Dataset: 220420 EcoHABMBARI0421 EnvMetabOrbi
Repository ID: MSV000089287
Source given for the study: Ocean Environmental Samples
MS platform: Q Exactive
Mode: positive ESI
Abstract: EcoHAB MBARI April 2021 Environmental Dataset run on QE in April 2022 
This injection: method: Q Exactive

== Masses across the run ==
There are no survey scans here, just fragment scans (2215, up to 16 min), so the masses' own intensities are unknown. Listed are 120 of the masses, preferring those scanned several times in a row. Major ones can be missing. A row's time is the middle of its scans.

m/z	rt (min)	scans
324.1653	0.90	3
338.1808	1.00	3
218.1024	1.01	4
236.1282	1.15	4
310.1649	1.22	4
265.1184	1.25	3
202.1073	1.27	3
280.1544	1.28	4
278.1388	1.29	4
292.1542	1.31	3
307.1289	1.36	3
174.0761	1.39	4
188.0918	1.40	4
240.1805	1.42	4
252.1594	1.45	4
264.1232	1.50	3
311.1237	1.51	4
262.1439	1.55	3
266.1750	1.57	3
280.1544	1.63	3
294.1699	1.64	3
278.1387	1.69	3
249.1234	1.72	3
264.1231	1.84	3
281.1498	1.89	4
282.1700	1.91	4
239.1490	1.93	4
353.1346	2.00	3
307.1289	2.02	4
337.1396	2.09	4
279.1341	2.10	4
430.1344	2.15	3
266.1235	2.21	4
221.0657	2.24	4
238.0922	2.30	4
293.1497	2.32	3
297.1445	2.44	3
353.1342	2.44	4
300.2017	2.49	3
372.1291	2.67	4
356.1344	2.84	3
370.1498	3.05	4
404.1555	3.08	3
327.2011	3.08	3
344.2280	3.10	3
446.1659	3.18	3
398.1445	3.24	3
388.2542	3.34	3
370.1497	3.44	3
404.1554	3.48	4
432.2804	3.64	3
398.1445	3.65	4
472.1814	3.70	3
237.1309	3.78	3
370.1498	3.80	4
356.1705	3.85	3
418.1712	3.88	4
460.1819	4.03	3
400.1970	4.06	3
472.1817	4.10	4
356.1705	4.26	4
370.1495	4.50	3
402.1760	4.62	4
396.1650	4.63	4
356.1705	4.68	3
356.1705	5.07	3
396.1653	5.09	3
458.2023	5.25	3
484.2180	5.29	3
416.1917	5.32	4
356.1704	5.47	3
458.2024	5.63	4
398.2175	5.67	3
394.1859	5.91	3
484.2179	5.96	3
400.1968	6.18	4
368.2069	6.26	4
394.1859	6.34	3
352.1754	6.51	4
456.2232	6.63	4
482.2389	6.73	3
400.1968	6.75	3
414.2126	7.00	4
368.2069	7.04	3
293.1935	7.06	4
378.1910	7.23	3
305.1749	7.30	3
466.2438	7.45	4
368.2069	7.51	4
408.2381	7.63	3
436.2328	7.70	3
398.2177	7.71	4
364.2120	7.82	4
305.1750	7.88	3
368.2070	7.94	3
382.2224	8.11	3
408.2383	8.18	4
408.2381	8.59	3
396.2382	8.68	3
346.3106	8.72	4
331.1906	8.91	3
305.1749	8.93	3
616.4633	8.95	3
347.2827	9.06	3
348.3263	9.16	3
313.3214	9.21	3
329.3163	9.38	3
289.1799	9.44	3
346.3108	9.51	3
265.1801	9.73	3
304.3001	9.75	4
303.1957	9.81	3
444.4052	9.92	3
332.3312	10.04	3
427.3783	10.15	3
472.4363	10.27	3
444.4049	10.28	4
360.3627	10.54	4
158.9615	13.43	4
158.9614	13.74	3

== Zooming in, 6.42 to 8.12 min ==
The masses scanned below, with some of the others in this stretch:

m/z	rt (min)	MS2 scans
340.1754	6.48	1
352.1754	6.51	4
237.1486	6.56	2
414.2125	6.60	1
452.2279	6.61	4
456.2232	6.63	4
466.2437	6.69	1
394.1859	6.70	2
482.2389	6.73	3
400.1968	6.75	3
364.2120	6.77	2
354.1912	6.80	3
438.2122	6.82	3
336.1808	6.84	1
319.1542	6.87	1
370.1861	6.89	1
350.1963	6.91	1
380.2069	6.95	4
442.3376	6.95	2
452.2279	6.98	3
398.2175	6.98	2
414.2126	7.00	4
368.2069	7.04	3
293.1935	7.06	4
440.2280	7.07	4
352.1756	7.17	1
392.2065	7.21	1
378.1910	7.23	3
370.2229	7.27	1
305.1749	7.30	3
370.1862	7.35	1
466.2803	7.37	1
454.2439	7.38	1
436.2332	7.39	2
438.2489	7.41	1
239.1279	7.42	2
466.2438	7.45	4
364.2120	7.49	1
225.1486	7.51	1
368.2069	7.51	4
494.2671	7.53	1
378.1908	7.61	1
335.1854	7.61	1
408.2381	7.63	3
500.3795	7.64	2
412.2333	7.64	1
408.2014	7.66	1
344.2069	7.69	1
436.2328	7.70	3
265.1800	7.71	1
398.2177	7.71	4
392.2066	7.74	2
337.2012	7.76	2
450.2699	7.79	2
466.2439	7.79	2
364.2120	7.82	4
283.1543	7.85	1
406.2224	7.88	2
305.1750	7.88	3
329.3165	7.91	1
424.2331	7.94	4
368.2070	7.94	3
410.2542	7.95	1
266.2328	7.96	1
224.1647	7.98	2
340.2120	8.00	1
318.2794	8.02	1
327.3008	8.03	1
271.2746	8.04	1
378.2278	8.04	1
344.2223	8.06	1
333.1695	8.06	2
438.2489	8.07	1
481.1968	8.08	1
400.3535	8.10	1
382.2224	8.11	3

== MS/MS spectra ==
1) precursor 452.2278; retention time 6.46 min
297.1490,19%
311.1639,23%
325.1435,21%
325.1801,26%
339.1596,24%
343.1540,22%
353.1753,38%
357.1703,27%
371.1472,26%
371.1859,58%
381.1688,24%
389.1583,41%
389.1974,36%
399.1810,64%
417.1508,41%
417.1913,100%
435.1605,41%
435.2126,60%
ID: Assigned product ions: 417.1913 C23H29O7+, 399.1810 C23H27O6+, 371.1859 C22H27O5+. C23H34NO8+; most likely C23H30O8 as [M+NH4]+. No structure assigned. Confidence 0.95.

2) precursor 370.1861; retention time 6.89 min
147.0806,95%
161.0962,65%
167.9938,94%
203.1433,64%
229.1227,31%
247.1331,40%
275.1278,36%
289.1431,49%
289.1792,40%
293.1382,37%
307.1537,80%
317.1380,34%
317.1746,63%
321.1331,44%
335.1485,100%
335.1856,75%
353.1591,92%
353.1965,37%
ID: Fragments: 353.1591 C18H25O7+, 335.1485 C18H23O6+, 307.1537 C17H23O5+, 147.0806 C10H11O+. Ion formula C18H28NO7+; adduct and structure open. Confidence 1.00.

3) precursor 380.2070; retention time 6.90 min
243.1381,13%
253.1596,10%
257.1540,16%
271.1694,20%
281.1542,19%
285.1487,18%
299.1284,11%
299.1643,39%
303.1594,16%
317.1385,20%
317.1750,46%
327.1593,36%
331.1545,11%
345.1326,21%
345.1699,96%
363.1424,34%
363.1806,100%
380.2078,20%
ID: Assigned product ions: 363.1806 C20H27O6+, 345.1699 C20H25O5+. C20H30NO6+; most likely C20H26O6 as [M+NH4]+. No structure assigned. Confidence 0.98.

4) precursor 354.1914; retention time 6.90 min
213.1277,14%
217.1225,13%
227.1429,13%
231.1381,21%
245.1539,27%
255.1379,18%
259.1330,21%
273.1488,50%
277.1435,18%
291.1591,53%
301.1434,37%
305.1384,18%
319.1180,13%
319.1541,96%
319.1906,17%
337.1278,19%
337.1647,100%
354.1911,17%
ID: Peaks explained: 337.1647 C18H25O6+, 319.1541 C18H23O5+, 291.1591 C17H23O4+. C18H28NO6+; most likely C18H24O6 as [M+NH4]+. No structure assigned. Confidence 1.00.

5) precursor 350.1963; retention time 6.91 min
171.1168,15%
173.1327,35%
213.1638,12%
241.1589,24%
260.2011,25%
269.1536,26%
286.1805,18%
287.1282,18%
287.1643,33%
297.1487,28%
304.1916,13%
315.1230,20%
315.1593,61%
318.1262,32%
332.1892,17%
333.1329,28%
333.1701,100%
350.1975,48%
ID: Fragment formulas: 333.1701 C19H25O5+, 315.1593 C19H23O4+, 297.1487 C19H21O3+, 287.1643 C18H23O3+, 269.1536 C18H21O2+, 173.1327 C13H17+. Ion formula C19H28NO5+; adduct and structure open. Confidence 1.00.

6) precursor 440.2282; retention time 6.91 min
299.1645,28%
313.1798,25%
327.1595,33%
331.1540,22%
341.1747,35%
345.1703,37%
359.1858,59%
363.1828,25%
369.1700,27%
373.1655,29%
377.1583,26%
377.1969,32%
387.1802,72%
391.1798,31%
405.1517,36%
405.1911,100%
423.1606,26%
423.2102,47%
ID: Fragments: 405.1911 C22H29O7+, 387.1802 C22H27O6+, 359.1858 C21H27O5+, 345.1703 C20H25O5+, 341.1747 C21H25O4+, 327.1595 C20H23O4+. C22H34NO8+; most likely C22H30O8 as [M+NH4]+. No structure assigned. Confidence 0.97.

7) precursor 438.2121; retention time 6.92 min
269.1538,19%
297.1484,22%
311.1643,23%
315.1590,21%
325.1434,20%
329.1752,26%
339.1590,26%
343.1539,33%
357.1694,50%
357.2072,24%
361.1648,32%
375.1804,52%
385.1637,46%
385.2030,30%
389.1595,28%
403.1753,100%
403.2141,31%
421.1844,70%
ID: Fragment formulas: 403.1753 C22H27O7+, 375.1804 C21H27O6+, 357.1694 C21H25O5+. C22H32NO8+; most likely C22H28O8 as [M+NH4]+. No structure assigned. Confidence 0.98.

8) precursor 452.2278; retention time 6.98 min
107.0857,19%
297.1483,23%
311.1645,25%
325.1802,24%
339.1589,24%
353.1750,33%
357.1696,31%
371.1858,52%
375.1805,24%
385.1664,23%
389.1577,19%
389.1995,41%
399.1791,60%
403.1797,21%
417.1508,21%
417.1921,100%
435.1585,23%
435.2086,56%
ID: Assigned product ions: 417.1921 C23H29O7+, 371.1858 C22H27O5+, 357.1696 C21H25O5+, 353.1750 C22H25O4+. C23H34NO8+; most likely C23H30O8 as [M+NH4]+. No structure assigned. Confidence 0.97.

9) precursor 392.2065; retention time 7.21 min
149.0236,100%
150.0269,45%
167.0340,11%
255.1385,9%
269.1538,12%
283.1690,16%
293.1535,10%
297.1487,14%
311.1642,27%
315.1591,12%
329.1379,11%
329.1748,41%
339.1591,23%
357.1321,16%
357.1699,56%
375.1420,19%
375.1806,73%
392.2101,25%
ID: Fragment formulas: 375.1806 C21H27O6+, 149.0236 C8H5O3+. Ion formula C21H30NO6+; adduct and structure open. Confidence 0.91.

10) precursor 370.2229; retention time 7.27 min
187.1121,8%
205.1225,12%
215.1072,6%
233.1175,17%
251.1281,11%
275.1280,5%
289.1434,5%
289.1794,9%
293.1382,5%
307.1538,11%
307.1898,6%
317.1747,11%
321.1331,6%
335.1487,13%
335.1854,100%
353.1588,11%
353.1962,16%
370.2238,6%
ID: Fragment formulas: 353.1962 C19H29O6+, 335.1854 C19H27O5+, 317.1747 C19H25O4+, 307.1538 C17H23O5+, 251.1281 C14H19O4+, 205.1225 C13H17O2+. C19H32NO6+; most likely C19H28O6 as [M+NH4]+. No structure assigned. Confidence 0.98.

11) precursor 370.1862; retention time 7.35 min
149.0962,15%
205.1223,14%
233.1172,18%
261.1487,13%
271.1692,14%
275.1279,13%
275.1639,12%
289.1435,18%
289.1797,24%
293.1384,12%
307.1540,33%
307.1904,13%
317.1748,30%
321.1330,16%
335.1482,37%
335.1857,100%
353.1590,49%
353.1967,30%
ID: Neutral losses: NH3 to 353.1590, H2O + NH3 to 335.1482. Fragments: 353.1590 C18H25O7+, 335.1482 C18H23O6+, 307.1540 C17H23O5+. C18H28NO7+; most likely C18H24O7 as [M+NH4]+. No structure assigned. Confidence 0.97.

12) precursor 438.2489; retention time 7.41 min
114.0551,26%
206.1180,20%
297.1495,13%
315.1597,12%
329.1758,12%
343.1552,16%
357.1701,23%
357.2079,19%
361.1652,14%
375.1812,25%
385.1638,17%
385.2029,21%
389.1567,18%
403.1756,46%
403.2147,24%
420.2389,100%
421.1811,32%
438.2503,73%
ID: Fragments: 420.2389 C23H34NO6+, 375.1812 C21H27O6+, 357.1701 C21H25O5+. Ion formula C23H36NO7+; adduct and structure open. Confidence 0.96.

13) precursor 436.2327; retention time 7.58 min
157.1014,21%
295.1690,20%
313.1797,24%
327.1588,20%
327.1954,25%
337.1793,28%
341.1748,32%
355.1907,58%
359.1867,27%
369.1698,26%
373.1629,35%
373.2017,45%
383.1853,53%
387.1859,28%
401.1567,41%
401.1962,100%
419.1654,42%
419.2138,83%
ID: Fragment formulas: 401.1962 C23H29O6+, 355.1907 C22H27O4+. C23H34NO7+; most likely C23H30O7 as [M+NH4]+. No structure assigned. Confidence 0.93.

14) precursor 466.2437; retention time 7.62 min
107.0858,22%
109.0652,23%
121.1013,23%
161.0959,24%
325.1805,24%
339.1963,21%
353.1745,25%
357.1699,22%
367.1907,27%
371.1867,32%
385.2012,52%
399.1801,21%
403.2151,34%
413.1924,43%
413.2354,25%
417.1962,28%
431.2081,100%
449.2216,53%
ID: Assigned ions: 431.2081 C24H31O7+, 385.2012 C23H29O5+, 371.1867 C22H27O5+, 367.1907 C23H27O4+. C24H36NO8+; most likely C24H32O8 as [M+NH4]+. No structure assigned. Confidence 0.95.

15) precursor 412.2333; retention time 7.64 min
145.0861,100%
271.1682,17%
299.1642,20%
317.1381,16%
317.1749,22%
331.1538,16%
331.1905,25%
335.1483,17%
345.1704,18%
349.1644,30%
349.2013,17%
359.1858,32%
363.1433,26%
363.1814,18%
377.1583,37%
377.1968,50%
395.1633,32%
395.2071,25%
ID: Assigned ions: 395.2071 C21H31O7+, 377.1968 C21H29O6+, 359.1858 C21H27O5+, 349.1644 C19H25O6+, 331.1905 C20H27O4+, 145.0861 C7H13O3+. C21H34NO7+; most likely C21H30O7 as [M+NH4]+. No structure assigned. Confidence 0.98.

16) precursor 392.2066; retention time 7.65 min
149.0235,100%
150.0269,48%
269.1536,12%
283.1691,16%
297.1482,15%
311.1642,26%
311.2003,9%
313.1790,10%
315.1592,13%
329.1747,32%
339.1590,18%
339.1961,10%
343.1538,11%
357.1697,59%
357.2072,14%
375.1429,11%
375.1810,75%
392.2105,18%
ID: C21H30NO6+; most likely C21H26O6 as [M+NH4]+. No structure assigned. Confidence 0.90.

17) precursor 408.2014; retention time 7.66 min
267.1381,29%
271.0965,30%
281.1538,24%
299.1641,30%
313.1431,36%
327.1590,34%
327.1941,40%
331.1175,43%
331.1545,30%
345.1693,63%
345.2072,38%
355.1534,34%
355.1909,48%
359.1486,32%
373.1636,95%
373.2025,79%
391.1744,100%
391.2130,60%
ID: Fragments: 391.1744 C21H27O7+, 345.1693 C20H25O5+, 331.1175 C18H19O6+, 313.1431 C19H21O4+. C21H30NO7+; most likely C21H26O7 as [M+NH4]+. No structure assigned. Confidence 0.95.

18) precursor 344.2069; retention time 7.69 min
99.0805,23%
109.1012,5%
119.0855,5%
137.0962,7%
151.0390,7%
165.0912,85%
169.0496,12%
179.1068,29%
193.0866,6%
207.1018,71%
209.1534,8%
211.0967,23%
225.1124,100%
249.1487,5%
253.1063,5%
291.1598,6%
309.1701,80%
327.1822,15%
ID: C17H30NO6+; most likely C17H26O6 as [M+NH4]+. No structure assigned. Confidence 0.99.

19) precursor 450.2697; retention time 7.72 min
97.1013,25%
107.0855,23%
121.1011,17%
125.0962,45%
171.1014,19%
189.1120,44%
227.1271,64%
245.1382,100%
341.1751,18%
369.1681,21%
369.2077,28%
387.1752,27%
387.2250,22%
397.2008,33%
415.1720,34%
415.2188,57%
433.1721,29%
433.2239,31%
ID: Fragment formulas: 245.1382 C12H21O5+, 227.1271 C12H19O4+, 125.0962 C8H13O+. Ion formula C21H40NO9+; adduct and structure open. Confidence 0.99.

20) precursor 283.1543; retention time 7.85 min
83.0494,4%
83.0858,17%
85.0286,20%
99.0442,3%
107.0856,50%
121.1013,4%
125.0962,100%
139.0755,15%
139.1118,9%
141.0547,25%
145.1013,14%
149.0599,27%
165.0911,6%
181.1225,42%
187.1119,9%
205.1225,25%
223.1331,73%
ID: Peaks explained: 223.1331 C13H19O3+, 181.1225 C11H17O2+, 149.0599 C9H9O2+, 141.0547 C7H9O3+, 125.0962 C8H13O+, 107.0856 C8H11+. Ion formula C15H23O5+; adduct and structure open. Confidence 1.00.

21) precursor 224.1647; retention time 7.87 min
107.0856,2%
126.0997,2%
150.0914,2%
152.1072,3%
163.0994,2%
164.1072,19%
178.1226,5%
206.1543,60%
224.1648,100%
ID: Peaks explained: 206.1543 C13H20NO+, 178.1226 C11H16NO+, 164.1072 C10H14NO+. C13H22NO2+; most likely C13H21NO2 as [M+H]+. No structure assigned. Confidence 0.85.

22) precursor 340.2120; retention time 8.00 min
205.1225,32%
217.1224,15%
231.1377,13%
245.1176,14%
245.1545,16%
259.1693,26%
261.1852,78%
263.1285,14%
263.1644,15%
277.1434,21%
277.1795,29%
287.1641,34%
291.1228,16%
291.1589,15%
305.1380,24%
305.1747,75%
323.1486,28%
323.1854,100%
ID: Peaks explained: 323.1854 C18H27O5+, 305.1747 C18H25O4+, 287.1641 C18H23O3+, 277.1795 C17H25O3+, 261.1852 C17H25O2+, 205.1225 C13H17O2+. C18H30NO5+; most likely C18H26O5 as [M+NH4]+. No structure assigned. Confidence 0.99.

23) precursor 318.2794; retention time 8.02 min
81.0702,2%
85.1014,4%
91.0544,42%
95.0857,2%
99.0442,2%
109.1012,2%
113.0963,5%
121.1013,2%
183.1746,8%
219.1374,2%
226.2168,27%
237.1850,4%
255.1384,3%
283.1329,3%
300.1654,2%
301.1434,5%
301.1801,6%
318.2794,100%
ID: Peaks explained: 226.2168 C14H28NO+, 183.1746 C12H23O+, 113.0963 C7H13O+, 91.0544 C7H7+. C21H36NO+; most likely C21H36NO as [M]+. No structure assigned. Confidence 0.82. Likely class: Benzene and substituted derivatives.
Chance of each structure for C21H36NO [M]+: 0.18 CCCCCCC(=O)CCCCC[N+](C)(C)Cc1ccccc1 (in silico); 0.82 other

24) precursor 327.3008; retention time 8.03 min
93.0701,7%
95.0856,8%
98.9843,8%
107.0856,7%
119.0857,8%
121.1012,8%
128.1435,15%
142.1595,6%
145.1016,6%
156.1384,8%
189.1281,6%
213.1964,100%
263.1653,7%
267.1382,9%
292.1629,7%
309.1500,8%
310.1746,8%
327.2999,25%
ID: Fragments: 213.1964 C12H25N2O+, 156.1384 C9H18NO+, 128.1435 C8H18N+, 121.1012 C9H13+, 119.0857 C9H11+, 95.0856 C7H11+. Tentative composition C19H39N2O2+. Confidence 0.57.

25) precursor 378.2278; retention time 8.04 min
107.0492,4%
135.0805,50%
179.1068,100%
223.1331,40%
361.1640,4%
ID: Peaks explained: 223.1331 C13H19O3+, 179.1068 C11H15O2+, 135.0805 C9H11O+. Ion formula C21H32NO5+; adduct and structure open. Confidence 1.00. Likely class: Benzene and substituted derivatives.

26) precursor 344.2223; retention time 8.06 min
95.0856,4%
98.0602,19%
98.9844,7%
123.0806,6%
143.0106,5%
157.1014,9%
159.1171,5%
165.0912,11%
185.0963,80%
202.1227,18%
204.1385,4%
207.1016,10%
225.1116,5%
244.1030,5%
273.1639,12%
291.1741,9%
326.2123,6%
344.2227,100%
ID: Assigned ions: 273.1639 C21H21+, 202.1227 C13H16NO+, 185.0963 C13H13O+, 98.0602 C5H8NO+. Ion formula C21H30NO3+; adduct and structure open. Confidence 0.99.

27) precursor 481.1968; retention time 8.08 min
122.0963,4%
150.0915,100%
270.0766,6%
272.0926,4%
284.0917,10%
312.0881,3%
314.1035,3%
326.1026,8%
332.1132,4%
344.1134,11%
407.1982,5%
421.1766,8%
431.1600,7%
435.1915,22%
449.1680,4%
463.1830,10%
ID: Assigned product ions: 435.1915 C25H27N2O5+, 344.1134 C18H18NO6+, 284.0917 C16H14NO4+, 150.0915 C9H12NO+. C26H29N2O7+; most likely C26H28N2O7 as [M+H]+. No structure assigned. Confidence 0.87.

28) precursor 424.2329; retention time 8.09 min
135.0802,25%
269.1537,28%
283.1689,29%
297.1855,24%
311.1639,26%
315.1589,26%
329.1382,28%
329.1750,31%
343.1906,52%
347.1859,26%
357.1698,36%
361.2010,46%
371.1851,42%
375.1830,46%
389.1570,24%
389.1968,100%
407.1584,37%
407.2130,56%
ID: Fragment formulas: 389.1968 C22H29O6+, 343.1906 C21H27O4+. C22H34NO7+; most likely C22H30O7 as [M+NH4]+. No structure assigned. Confidence 0.95.

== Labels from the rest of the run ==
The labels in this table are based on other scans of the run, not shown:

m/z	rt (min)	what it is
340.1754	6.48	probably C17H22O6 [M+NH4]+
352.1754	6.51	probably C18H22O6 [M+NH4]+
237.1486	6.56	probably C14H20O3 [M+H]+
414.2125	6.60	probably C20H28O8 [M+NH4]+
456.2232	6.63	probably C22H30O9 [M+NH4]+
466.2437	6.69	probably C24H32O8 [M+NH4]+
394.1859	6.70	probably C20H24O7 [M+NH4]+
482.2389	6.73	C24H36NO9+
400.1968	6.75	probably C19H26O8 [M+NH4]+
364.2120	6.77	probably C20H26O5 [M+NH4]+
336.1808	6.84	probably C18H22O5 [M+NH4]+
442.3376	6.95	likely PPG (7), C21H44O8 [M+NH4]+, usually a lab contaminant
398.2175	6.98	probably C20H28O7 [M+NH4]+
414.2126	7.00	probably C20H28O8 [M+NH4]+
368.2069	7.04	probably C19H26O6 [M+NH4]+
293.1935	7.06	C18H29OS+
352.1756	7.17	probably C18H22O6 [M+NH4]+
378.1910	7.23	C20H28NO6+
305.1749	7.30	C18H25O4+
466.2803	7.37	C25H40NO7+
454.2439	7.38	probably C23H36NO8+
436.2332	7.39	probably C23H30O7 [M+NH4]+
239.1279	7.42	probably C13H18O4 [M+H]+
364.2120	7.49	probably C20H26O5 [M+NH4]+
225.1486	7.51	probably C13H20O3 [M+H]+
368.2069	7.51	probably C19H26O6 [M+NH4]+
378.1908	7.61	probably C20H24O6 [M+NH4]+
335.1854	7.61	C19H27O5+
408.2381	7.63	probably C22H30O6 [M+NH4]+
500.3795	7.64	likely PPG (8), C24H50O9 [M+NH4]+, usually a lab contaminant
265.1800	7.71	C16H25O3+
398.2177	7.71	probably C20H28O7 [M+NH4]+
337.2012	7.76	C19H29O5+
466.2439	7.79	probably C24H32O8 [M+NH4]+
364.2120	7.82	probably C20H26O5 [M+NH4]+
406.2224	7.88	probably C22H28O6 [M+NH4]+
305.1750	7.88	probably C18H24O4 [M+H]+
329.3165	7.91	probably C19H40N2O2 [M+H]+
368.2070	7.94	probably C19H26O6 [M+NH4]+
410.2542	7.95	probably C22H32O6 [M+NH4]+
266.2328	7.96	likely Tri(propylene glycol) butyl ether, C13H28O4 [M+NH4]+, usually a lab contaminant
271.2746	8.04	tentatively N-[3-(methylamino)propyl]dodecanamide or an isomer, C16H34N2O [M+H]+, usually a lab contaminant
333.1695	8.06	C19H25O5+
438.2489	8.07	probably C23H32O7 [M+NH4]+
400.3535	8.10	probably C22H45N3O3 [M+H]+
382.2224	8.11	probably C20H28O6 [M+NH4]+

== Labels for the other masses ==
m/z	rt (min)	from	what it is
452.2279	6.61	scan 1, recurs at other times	probably C23H30O8 [M+NH4]+ (perhaps background, or a peak's tail)
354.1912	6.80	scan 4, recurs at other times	probably C18H24O6 [M+NH4]+ (perhaps background, or a peak's tail)
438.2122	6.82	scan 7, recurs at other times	probably C22H28O8 [M+NH4]+ (perhaps background, or a peak's tail)
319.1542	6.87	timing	probably [M+H]+ of the molecule that gives 336.1808 (C18H22O5)
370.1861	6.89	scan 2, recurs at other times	C18H28NO7+ (perhaps background, or a peak's tail)
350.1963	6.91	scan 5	C19H28NO5+
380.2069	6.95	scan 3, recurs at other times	probably C20H26O6 [M+NH4]+ (perhaps background, or a peak's tail)
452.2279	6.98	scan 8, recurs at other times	probably C23H30O8 [M+NH4]+ (perhaps background, or a peak's tail)
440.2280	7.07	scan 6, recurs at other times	probably C22H30O8 [M+NH4]+ (perhaps background, or a peak's tail)
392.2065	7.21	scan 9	C21H30NO6+
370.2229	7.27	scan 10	probably C19H28O6 [M+NH4]+
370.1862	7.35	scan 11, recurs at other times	probably C18H24O7 [M+NH4]+ (perhaps background, or a peak's tail)
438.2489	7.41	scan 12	C23H36NO7+
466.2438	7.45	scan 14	probably C24H32O8 [M+NH4]+
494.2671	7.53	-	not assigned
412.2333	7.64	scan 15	probably C21H30O7 [M+NH4]+
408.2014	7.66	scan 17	probably C21H26O7 [M+NH4]+
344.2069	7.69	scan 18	probably C17H26O6 [M+NH4]+
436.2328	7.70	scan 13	probably C23H30O7 [M+NH4]+
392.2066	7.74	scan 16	probably C21H26O6 [M+NH4]+
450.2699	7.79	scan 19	C21H40NO9+
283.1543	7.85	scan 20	C15H23O5+
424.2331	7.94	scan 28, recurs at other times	probably C22H30O7 [M+NH4]+ (perhaps background, or a peak's tail)
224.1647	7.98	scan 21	probably C13H21NO2 [M+H]+
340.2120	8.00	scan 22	probably C18H26O5 [M+NH4]+
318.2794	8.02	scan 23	probably C21H36NO [M]+
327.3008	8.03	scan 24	tentatively C19H39N2O2+
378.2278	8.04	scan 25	C21H32NO5+, in a PEG-type series, so probably a contaminant
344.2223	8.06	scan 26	C21H30NO3+
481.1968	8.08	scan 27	probably C26H28N2O7 [M+H]+

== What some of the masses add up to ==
- At 6.84 min, 2 masses probably come from one molecule, C18H22O5: 336.1808 [M+NH4]+ and 319.1542 [M+H]+.